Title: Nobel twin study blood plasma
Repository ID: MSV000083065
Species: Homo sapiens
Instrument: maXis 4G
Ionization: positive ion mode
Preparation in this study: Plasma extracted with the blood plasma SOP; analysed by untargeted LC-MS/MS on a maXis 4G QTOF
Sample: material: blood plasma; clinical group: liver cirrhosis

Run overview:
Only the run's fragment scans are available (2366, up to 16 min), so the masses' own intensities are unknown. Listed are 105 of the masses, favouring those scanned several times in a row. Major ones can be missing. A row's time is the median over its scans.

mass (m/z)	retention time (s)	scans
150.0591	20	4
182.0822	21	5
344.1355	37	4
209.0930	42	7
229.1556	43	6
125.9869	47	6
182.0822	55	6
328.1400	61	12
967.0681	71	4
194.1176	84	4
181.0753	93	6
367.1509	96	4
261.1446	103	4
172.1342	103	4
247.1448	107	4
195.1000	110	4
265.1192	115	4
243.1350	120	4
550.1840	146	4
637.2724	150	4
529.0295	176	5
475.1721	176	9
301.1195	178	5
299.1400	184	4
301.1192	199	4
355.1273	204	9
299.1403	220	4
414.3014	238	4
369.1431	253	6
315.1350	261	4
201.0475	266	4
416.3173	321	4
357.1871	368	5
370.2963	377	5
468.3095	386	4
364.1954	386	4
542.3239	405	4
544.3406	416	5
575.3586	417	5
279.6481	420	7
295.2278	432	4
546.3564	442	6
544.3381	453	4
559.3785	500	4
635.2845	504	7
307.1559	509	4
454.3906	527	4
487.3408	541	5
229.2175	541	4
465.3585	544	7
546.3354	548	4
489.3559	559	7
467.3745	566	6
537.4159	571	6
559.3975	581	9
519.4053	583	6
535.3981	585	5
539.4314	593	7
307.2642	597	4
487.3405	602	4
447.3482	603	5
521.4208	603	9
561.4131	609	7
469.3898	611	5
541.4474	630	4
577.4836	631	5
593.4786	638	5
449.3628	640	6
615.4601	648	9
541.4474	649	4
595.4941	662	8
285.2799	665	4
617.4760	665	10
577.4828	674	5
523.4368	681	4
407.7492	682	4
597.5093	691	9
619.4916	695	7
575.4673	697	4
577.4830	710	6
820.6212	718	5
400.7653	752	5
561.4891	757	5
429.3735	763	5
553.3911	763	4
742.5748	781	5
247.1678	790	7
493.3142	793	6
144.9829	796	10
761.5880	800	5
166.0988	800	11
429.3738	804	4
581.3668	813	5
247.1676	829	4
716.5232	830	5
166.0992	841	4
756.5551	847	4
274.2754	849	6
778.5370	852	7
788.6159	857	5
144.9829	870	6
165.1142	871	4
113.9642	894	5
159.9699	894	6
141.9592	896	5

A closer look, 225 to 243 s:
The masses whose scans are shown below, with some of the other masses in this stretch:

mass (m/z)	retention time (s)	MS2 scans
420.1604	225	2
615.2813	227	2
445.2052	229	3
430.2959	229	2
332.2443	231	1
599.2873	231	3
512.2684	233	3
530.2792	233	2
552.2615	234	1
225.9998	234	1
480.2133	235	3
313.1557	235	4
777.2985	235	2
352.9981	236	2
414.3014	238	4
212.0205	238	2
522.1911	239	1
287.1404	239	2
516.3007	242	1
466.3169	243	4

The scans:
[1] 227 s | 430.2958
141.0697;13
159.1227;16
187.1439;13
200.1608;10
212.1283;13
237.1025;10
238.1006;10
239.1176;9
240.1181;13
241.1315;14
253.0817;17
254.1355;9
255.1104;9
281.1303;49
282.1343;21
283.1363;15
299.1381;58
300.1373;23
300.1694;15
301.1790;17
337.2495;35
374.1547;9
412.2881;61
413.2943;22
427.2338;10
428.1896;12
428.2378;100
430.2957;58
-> Best ion formula, uncertain: C26H40NO4+. Much of the strong signal is not assigned to this ion.

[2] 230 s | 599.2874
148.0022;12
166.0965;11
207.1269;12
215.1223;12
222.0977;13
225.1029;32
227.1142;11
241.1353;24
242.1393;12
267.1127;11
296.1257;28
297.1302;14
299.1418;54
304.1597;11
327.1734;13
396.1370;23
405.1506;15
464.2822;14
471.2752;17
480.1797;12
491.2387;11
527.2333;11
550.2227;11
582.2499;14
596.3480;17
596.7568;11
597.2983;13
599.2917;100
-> Best ion formula, uncertain: C34H39N4O6+. (p = 0.62). Class: Tetrapyrroles and derivatives.
Peak assignments:
  m/z 207.1269 C12H17NO2+•
  m/z 222.0977 C8H16NO6+
  m/z 225.1029 C14H13N2O+
  m/z 227.1142 C9H15N4O3+
  m/z 241.1353 C15H17N2O+
  m/z 267.1127 C16H15N2O2+
  m/z 296.1257 C13H18N3O5+
  m/z 297.1302 C22H17O+
  m/z 299.1418 C17H19N2O3+
  m/z 304.1597 C20H20N2O+•
  m/z 327.1734 C19H23N2O3+
  m/z 396.1370 C24H18N3O3+
  m/z 405.1506 C28H21O3+
  m/z 480.1797 C28H24N4O4+•
  m/z 527.2333 C30H31N4O5+
  m/z 599.2917 precursor
Ranked candidates for C34H38N4O6 [M+H]+:
  C=CC1=C(C)C(=O)NC1=Cc1[nH]c(C(C)c2[nH]c(C=C3NC(=O)C(C)=C3C=C)c(C)c2CCC(=O)O)c(CCC(=O)O)c1C, p=0.14
  CN1CCC23c4c5ccc(O)c4OC2C(=NN=C2CCC4(O)C6Cc7ccc(O)c8c7C4(CCN6C)C2O8)CCC3(O)C1C5, p=0.04
  something else, p=0.82

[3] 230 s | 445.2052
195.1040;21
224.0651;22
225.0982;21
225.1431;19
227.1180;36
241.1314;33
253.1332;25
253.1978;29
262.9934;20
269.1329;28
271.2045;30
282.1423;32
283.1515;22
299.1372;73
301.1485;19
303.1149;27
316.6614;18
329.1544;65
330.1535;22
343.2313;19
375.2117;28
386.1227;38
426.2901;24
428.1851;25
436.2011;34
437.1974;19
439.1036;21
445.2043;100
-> Precursor loses C6H10O5 to 283.1515.

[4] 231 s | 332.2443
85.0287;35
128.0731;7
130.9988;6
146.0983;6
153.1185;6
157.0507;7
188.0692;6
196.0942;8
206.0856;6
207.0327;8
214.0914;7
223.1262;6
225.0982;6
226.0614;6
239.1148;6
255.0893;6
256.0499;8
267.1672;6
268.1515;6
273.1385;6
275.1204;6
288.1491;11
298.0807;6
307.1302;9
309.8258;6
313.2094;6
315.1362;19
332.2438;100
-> Best ion formula, uncertain: C17H34NO5+. A better scan would help confirm this.

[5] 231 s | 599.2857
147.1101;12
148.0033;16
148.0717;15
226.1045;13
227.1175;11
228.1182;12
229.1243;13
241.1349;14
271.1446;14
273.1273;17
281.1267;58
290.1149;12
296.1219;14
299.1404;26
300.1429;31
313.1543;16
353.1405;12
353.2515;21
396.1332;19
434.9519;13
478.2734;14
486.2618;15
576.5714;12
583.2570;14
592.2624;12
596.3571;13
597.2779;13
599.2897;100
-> Best ion formula, uncertain: C34H39N4O6+. A better scan would help confirm this. (p = 0.66).
Peak assignments:
  m/z 148.0717 C4H10N3O3+
  m/z 226.1045 C6H16N3O6+
  m/z 227.1175 C11H17NO4+•
  m/z 229.1243 C15H17O2+
  m/z 241.1349 C15H17N2O+
  m/z 271.1446 C16H19N2O2+
  m/z 281.1267 C12H17N4O4+
  m/z 290.1149 C14H16N3O4+
  m/z 296.1219 C22H16O+•
  m/z 299.1404 C17H19N2O3+
  m/z 300.1429 C12H20N4O5+•
  m/z 353.2515 C24H33O2+
  m/z 396.1332 C21H20N2O6+•
  m/z 583.2570 C33H35N4O6+
  m/z 599.2897 precursor

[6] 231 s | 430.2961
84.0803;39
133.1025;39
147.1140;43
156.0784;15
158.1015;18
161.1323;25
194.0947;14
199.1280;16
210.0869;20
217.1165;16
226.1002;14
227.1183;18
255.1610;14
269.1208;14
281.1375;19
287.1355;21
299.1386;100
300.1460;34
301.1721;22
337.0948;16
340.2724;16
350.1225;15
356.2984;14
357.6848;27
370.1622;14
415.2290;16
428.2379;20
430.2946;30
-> Precursor loses C2H2O3 to 356.2984. Small ions: 133.1025 C10H13+, 84.0803 C5H10N+. Often a marker: 84.0803 (lysine or pipecolate immonium); isomers are possible.

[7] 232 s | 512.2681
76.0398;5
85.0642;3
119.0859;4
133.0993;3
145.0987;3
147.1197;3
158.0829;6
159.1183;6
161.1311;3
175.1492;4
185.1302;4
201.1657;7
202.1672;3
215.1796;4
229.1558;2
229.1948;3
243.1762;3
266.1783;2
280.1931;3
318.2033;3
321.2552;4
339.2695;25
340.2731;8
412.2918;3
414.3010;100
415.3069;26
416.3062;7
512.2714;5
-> Best ion formula, uncertain: C26H42NO7S+. (p = 0.61).
Peak assignments:
  m/z 76.0398 C2H6NO2+
  m/z 119.0859 C9H11+
  m/z 158.0829 C7H12NO3+
  m/z 159.1183 C12H15+
  m/z 175.1492 C13H19+
  m/z 201.1657 C15H21+
  m/z 215.1796 C16H23+
  m/z 339.2695 C24H35O+
  m/z 414.3010 C26H40NO3+
  m/z 512.2714 precursor
Ranked candidates:
  CC(CCC(=O)NCC(=O)O)C1CCC2C3C(O)CC4CC(OS(=O)(=O)O)CCC4(C)C3CCC12C as [M+H-H2O]+, p=0.09
  CC(CCC(=O)NCC(=O)O)C1CCC2C3CC=C4CC(OS(=O)(=O)O)CCC4(C)C3CCC12C as [M+H]+, p=0.06
  glycochenodeoxycholic acid 7-sulfate, CC(CCC(=O)NCC(=O)O)C1CCC2C3C(OS(=O)(=O)O)CC4CC(O)CCC4(C)C3CCC12C as [M+H-H2O]+, p=0.06
  something else, p=0.79

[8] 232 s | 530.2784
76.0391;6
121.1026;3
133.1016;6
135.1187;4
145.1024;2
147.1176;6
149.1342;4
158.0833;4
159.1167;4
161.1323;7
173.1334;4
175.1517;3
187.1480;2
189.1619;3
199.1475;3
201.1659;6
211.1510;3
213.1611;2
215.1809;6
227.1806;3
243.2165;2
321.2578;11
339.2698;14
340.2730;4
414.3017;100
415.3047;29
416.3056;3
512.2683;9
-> Ion formula C26H44NO8S+; adduct and structure open. (p = 0.99). Class: Steroids and steroid derivatives.
Peak assignments:
  m/z 76.0391 C2H6NO2+
  m/z 133.1016 C10H13+
  m/z 147.1176 C11H15+
  m/z 149.1342 C11H17+
  m/z 159.1167 C12H15+
  m/z 161.1323 C12H17+
  m/z 173.1334 C13H17+
  m/z 201.1659 C15H21+
  m/z 215.1809 C16H23+
  m/z 321.2578 C24H33+
  m/z 339.2698 C24H35O+
  m/z 512.2683 C26H42NO7S+

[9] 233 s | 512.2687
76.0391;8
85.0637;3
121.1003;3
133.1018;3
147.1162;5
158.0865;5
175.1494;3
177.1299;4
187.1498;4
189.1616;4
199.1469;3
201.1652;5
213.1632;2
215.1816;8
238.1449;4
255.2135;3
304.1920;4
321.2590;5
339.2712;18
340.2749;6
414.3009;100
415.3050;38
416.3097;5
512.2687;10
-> Best ion formula, uncertain: C26H42NO7S+. (p = 0.61).
Peak assignments:
  m/z 76.0391 C2H6NO2+
  m/z 201.1652 C15H21+
  m/z 215.1816 C16H23+
  m/z 238.1449 C13H20NO3+
  m/z 304.1920 C18H26NO3+
  m/z 321.2590 C24H33+
  m/z 414.3009 C26H40NO3+
  m/z 512.2687 precursor
Ranked candidates:
  CC(CCC(=O)NCC(=O)O)C1CCC2C3C(O)CC4CC(OS(=O)(=O)O)CCC4(C)C3CCC12C as [M+H-H2O]+, p=0.09
  CC(CCC(=O)NCC(=O)O)C1CCC2C3CC=C4CC(OS(=O)(=O)O)CCC4(C)C3CCC12C as [M+H]+, p=0.06
  glycochenodeoxycholic acid 7-sulfate, CC(CCC(=O)NCC(=O)O)C1CCC2C3C(OS(=O)(=O)O)CC4CC(O)CCC4(C)C3CCC12C as [M+H-H2O]+, p=0.06
  something else, p=0.79

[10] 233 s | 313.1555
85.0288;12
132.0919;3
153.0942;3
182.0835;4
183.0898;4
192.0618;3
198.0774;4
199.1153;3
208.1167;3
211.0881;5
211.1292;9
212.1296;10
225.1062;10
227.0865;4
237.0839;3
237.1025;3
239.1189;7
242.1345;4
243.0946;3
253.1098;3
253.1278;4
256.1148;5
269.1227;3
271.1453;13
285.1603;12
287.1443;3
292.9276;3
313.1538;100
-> Formula candidates: C18H21N2O3+ 0.42. Precursor loses CO to 285.1603, C2H2O to 271.1453. Small ions: 85.0288 C4H5O2+.

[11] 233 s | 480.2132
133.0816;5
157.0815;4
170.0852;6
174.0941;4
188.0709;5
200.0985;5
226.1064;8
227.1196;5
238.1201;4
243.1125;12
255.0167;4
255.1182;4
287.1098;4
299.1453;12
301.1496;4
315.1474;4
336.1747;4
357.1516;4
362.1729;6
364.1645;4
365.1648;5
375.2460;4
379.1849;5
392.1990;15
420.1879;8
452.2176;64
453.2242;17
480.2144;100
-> Precursor loses CO to 452.2176.

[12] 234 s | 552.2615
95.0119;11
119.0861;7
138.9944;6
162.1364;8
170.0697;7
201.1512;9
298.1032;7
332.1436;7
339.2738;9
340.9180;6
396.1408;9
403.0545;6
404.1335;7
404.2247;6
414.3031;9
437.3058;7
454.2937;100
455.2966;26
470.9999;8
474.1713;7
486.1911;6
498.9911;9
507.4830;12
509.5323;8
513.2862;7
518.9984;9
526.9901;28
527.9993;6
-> Best ion formula, uncertain: C26H43NNaO8S+. (p = 0.59). Class: Steroids and steroid derivatives.
Peak assignments:
  m/z 119.0861 C9H11+
  m/z 339.2738 C21H39OS+
  m/z 404.2247 C21H35NNaO3S+
  m/z 454.2937 C26H41NNaO4+

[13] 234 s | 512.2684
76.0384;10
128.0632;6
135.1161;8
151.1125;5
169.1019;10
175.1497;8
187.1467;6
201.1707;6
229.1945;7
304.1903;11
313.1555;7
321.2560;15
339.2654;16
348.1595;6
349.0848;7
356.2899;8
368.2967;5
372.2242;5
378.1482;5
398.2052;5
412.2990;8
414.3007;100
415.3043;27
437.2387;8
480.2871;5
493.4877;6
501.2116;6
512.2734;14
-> C26H42NO7S+; most likely C26H41NO7S as [M+H]+. No structure assigned. (p = 0.79). Class: Steroids and steroid derivatives.
Peak assignments:
  m/z 151.1125 C10H15O+
  m/z 169.1019 C13H13+
  m/z 175.1497 C13H19+
  m/z 368.2967 C25H38NO+
  m/z 372.2242 C19H34NO4S+
  m/z 414.3007 C26H40NO3+
  m/z 437.2387 C24H37O5S+
  m/z 512.2734 precursor
Ranked candidates:
  CC(CCC(=O)NCC(=O)O)C1CCC2C3C(O)CC4CC(OS(=O)(=O)O)CCC4(C)C3CCC12C as [M+H-H2O]+, p=0.06
  CC(CCC(=O)NCC(=O)O)C1CCC2C3CC=C4CC(OS(=O)(=O)O)CCC4(C)C3CCC12C as [M+H]+, p=0.05
  something else, p=0.89

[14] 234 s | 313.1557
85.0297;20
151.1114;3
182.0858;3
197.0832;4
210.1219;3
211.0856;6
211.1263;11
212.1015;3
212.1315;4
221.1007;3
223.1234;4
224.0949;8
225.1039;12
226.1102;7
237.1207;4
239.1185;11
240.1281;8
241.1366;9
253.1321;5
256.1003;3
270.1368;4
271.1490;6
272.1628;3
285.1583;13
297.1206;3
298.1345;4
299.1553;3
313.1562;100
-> C18H21N2O3+; most likely C18H20N2O3 as [M+H]+. No structure assigned.

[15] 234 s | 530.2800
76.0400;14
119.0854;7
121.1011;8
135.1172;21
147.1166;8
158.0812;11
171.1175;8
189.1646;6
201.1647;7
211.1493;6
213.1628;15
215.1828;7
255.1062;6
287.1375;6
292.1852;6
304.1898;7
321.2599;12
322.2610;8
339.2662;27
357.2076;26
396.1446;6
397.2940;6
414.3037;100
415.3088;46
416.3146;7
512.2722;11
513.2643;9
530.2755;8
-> C26H44NO8S+; most likely C26H43NO8S as [M+H]+. No structure assigned. (p = 0.90). Class: Steroids and steroid derivatives.
Peak assignments:
  m/z 76.0400 C2H6NO2+
  m/z 119.0854 C9H11+
  m/z 121.1011 C9H13+
  m/z 135.1172 C10H15+
  m/z 147.1166 C11H15+
  m/z 158.0812 C7H12NO3+
  m/z 171.1175 C13H15+
  m/z 189.1646 C14H21+
  m/z 201.1647 C15H21+
  m/z 211.1493 C16H19+
  m/z 215.1828 C13H27S+
  m/z 255.1062 C13H19O3S+
  m/z 321.2599 C24H33+
  m/z 322.2610 C16H36NO5+
  m/z 414.3037 C23H44NO3S+
  m/z 512.2722 C26H42NO7S+
  m/z 530.2755 precursor
Ranked candidates for C26H43NO8S [M+H]+:
  CC(CCC(=O)NCC(=O)O)C1CCC2C3C(O)CC4CC(OS(=O)(=O)O)CCC4(C)C3CCC12C, p=0.27
  glycodeoxycholic acid 3-sulfate, CC(CCC(=O)NCC(=O)O)C1CCC2C3CCC4CC(OS(=O)(=O)O)CCC4(C)C3CC(O)C12C, p=0.20
  glycochenodeoxycholic acid 7-sulfate, CC(CCC(=O)NCC(=O)O)C1CCC2C3C(OS(=O)(=O)O)CC4CC(O)CCC4(C)C3CCC12C, p=0.08
  something else, p=0.45

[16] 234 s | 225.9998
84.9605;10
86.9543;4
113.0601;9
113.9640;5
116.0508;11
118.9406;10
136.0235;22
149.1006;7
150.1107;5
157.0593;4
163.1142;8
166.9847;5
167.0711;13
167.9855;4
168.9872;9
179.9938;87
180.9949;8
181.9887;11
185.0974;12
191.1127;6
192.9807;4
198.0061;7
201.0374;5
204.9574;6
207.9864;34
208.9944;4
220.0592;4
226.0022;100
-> Precursor loses CH2O2 to 179.9938.

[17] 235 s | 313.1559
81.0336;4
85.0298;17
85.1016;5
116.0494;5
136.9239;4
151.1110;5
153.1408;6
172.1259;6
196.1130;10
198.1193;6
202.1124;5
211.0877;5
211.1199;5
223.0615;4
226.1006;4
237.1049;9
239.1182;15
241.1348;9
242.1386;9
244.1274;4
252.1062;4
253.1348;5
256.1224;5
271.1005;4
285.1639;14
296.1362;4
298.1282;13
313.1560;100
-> Best ion formula, uncertain: C18H21N2O3+. A better scan would help confirm this.

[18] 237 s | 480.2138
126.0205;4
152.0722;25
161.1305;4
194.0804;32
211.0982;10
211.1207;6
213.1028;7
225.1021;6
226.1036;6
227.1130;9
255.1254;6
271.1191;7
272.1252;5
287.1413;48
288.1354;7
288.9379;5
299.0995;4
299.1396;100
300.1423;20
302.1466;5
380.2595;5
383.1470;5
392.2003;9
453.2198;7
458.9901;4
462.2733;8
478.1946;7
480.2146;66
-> Best ion formula, uncertain: C26H30N3O6+. (p = 0.57).
Peak assignments:
  m/z 152.0722 C8H10NO2+
  m/z 211.0982 C11H15O4+
  m/z 213.1028 C13H13N2O+
  m/z 225.1021 C14H13N2O+
  m/z 226.1036 C6H16N3O6+
  m/z 255.1254 C13H19O5+
  m/z 271.1191 C13H19O6+
  m/z 272.1252 C11H18N3O5+
  m/z 287.1413 C16H19N2O3+
  m/z 288.1354 C15H18N3O3+
  m/z 299.1396 C17H19N2O3+
  m/z 480.2146 precursor
Ranked candidates for C26H29N3O6 [M+H]+:
  O=C(CCCCCN1C(=O)C2Cc3ccccc3CN2C1=O)NC(Cc1ccc(O)cc1)C(=O)O, p=0.19
  something else, p=0.81

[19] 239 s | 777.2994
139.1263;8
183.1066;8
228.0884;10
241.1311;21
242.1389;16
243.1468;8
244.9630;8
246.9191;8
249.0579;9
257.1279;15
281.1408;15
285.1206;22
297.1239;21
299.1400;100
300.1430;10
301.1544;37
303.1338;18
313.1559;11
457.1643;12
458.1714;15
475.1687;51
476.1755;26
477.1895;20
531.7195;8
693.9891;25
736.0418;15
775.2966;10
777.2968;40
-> Best ion formula, uncertain: C39H45N4O13+. (p = 0.57). Class: Tetrapyrroles and derivatives.
Peak assignments:
  m/z 228.0884 C10H14NO5+
  m/z 241.1311 C10H17N4O3+
  m/z 242.1389 C12H20NO4+
  m/z 243.1468 C10H19N4O3+
  m/z 249.0579 C4H13N2O10+
  m/z 257.1279 C12H19NO5+•
  m/z 297.1239 C17H17N2O3+
  m/z 299.1400 C17H19N2O3+
  m/z 301.1544 C17H21N2O3+
  m/z 303.1338 C16H19N2O4+
  m/z 313.1559 C18H21N2O3+
  m/z 458.1714 C26H24N3O5+
  m/z 477.1895 C23H29N2O9+
  m/z 777.2968 precursor

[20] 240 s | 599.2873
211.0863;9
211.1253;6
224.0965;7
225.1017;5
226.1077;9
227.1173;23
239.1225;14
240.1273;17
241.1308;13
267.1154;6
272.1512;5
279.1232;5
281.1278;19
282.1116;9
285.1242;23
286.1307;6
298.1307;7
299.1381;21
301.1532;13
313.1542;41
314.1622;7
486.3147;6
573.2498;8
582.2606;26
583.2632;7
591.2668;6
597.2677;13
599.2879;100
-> C34H39N4O6+; most likely C34H38N4O6 as [M+H]+. No structure assigned. (p = 0.74). Class: Tetrapyrroles and derivatives.
Peak assignments:
  m/z 211.0863 C10H13NO4+•
  m/z 211.1253 C14H15N2+
  m/z 224.0965 C14H12N2O+•
  m/z 225.1017 C11H15NO4+•
  m/z 226.1077 C11H16NO4+
  m/z 227.1173 C11H17NO4+•
  m/z 240.1273 C15H16N2O+•
  m/z 241.1308 C10H17N4O3+
  m/z 267.1154 C16H15N2O2+
  m/z 272.1512 C13H22NO5+
  m/z 279.1232 C15H19O5+
  m/z 281.1278 C14H19NO5+•
  m/z 285.1242 C16H17N2O3+
  m/z 286.1307 C13H20NO6+
  m/z 298.1307 C14H20NO6+
  m/z 301.1532 C12H21N4O5+
  m/z 314.1622 C15H24NO6+
  m/z 582.2606 C34H36N3O6+
  m/z 599.2879 precursor
Ranked candidates for C34H38N4O6 [M+H]+:
  C=CC1=C(C)C(=O)NC1=Cc1[nH]c(C(C)c2[nH]c(C=C3NC(=O)C(C)=C3C=C)c(C)c2CCC(=O)O)c(CCC(=O)O)c1C, p=0.07
  CN1CCC23c4c5ccc(O)c4OC2C(=NN=C2CCC4(O)C6Cc7ccc(O)c8c7C4(CCN6C)C2O8)CCC3(O)C1C5, p=0.06
  C=CC1=C(C)C(=O)NC1=Cc1[nH]c(Cc2[nH]c(C=C3NC(=O)C(C)=C3C=C)c(C)c2CCC(=O)OC)c(CCC(=O)O)c1C, p=0.06
  C=CC1=C(C)C(=Cc2[nH]c(Cc3[nH]c(C=C4NC(=O)C(C)=C4C=C)c(C)c3CCC(=O)OC)c(CCC(=O)O)c2C)NC1=O, p=0.05
  C=CC1=C(C)C(=Cc2[nH]c(Cc3[nH]c(C=C4NC(=O)C(C)=C4C=C)c(C)c3CCC(=O)O)c(CCC(=O)OC)c2C)NC1=O, p=0.05
  something else, p=0.71

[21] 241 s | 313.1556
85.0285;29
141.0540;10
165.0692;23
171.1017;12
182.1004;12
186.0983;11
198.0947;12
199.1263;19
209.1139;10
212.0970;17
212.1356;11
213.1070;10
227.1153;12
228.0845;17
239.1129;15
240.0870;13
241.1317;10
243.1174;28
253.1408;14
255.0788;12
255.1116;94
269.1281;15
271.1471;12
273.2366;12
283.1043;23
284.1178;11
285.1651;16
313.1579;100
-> Best ion formula, uncertain: C18H21N2O3+.

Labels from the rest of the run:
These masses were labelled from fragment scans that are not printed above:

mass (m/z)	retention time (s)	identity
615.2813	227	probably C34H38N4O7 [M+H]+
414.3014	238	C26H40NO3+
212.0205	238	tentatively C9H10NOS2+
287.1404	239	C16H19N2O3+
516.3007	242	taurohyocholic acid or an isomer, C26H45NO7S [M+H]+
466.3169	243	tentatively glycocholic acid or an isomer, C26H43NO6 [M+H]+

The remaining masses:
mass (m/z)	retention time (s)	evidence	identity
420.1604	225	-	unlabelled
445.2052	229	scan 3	unlabelled
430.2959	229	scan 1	tentatively C26H40NO4+ (the spectrum may be mixed)
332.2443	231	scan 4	tentatively C17H34NO5+
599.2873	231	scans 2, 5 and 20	probably C34H38N4O6 [M+H]+
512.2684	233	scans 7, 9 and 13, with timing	probably [M+H-H2O]+ of the molecule that gives 530.2792 (C26H43NO8S)
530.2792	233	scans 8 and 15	probably C26H43NO8S [M+H]+
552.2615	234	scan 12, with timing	probably [M+Na]+ of the molecule that gives 530.2792 (C26H43NO8S)
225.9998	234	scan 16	unlabelled
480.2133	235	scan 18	tentatively C26H30N3O6+
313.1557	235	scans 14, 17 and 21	probably C18H20N2O3 [M+H]+
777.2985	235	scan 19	tentatively C39H45N4O13+
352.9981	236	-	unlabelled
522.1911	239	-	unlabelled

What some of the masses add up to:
- At 233 s, 3 masses probably come from one molecule, C26H43NO8S: 530.2792 [M+H]+, 552.2615 [M+Na]+ and 512.2684 [M+H-H2O]+.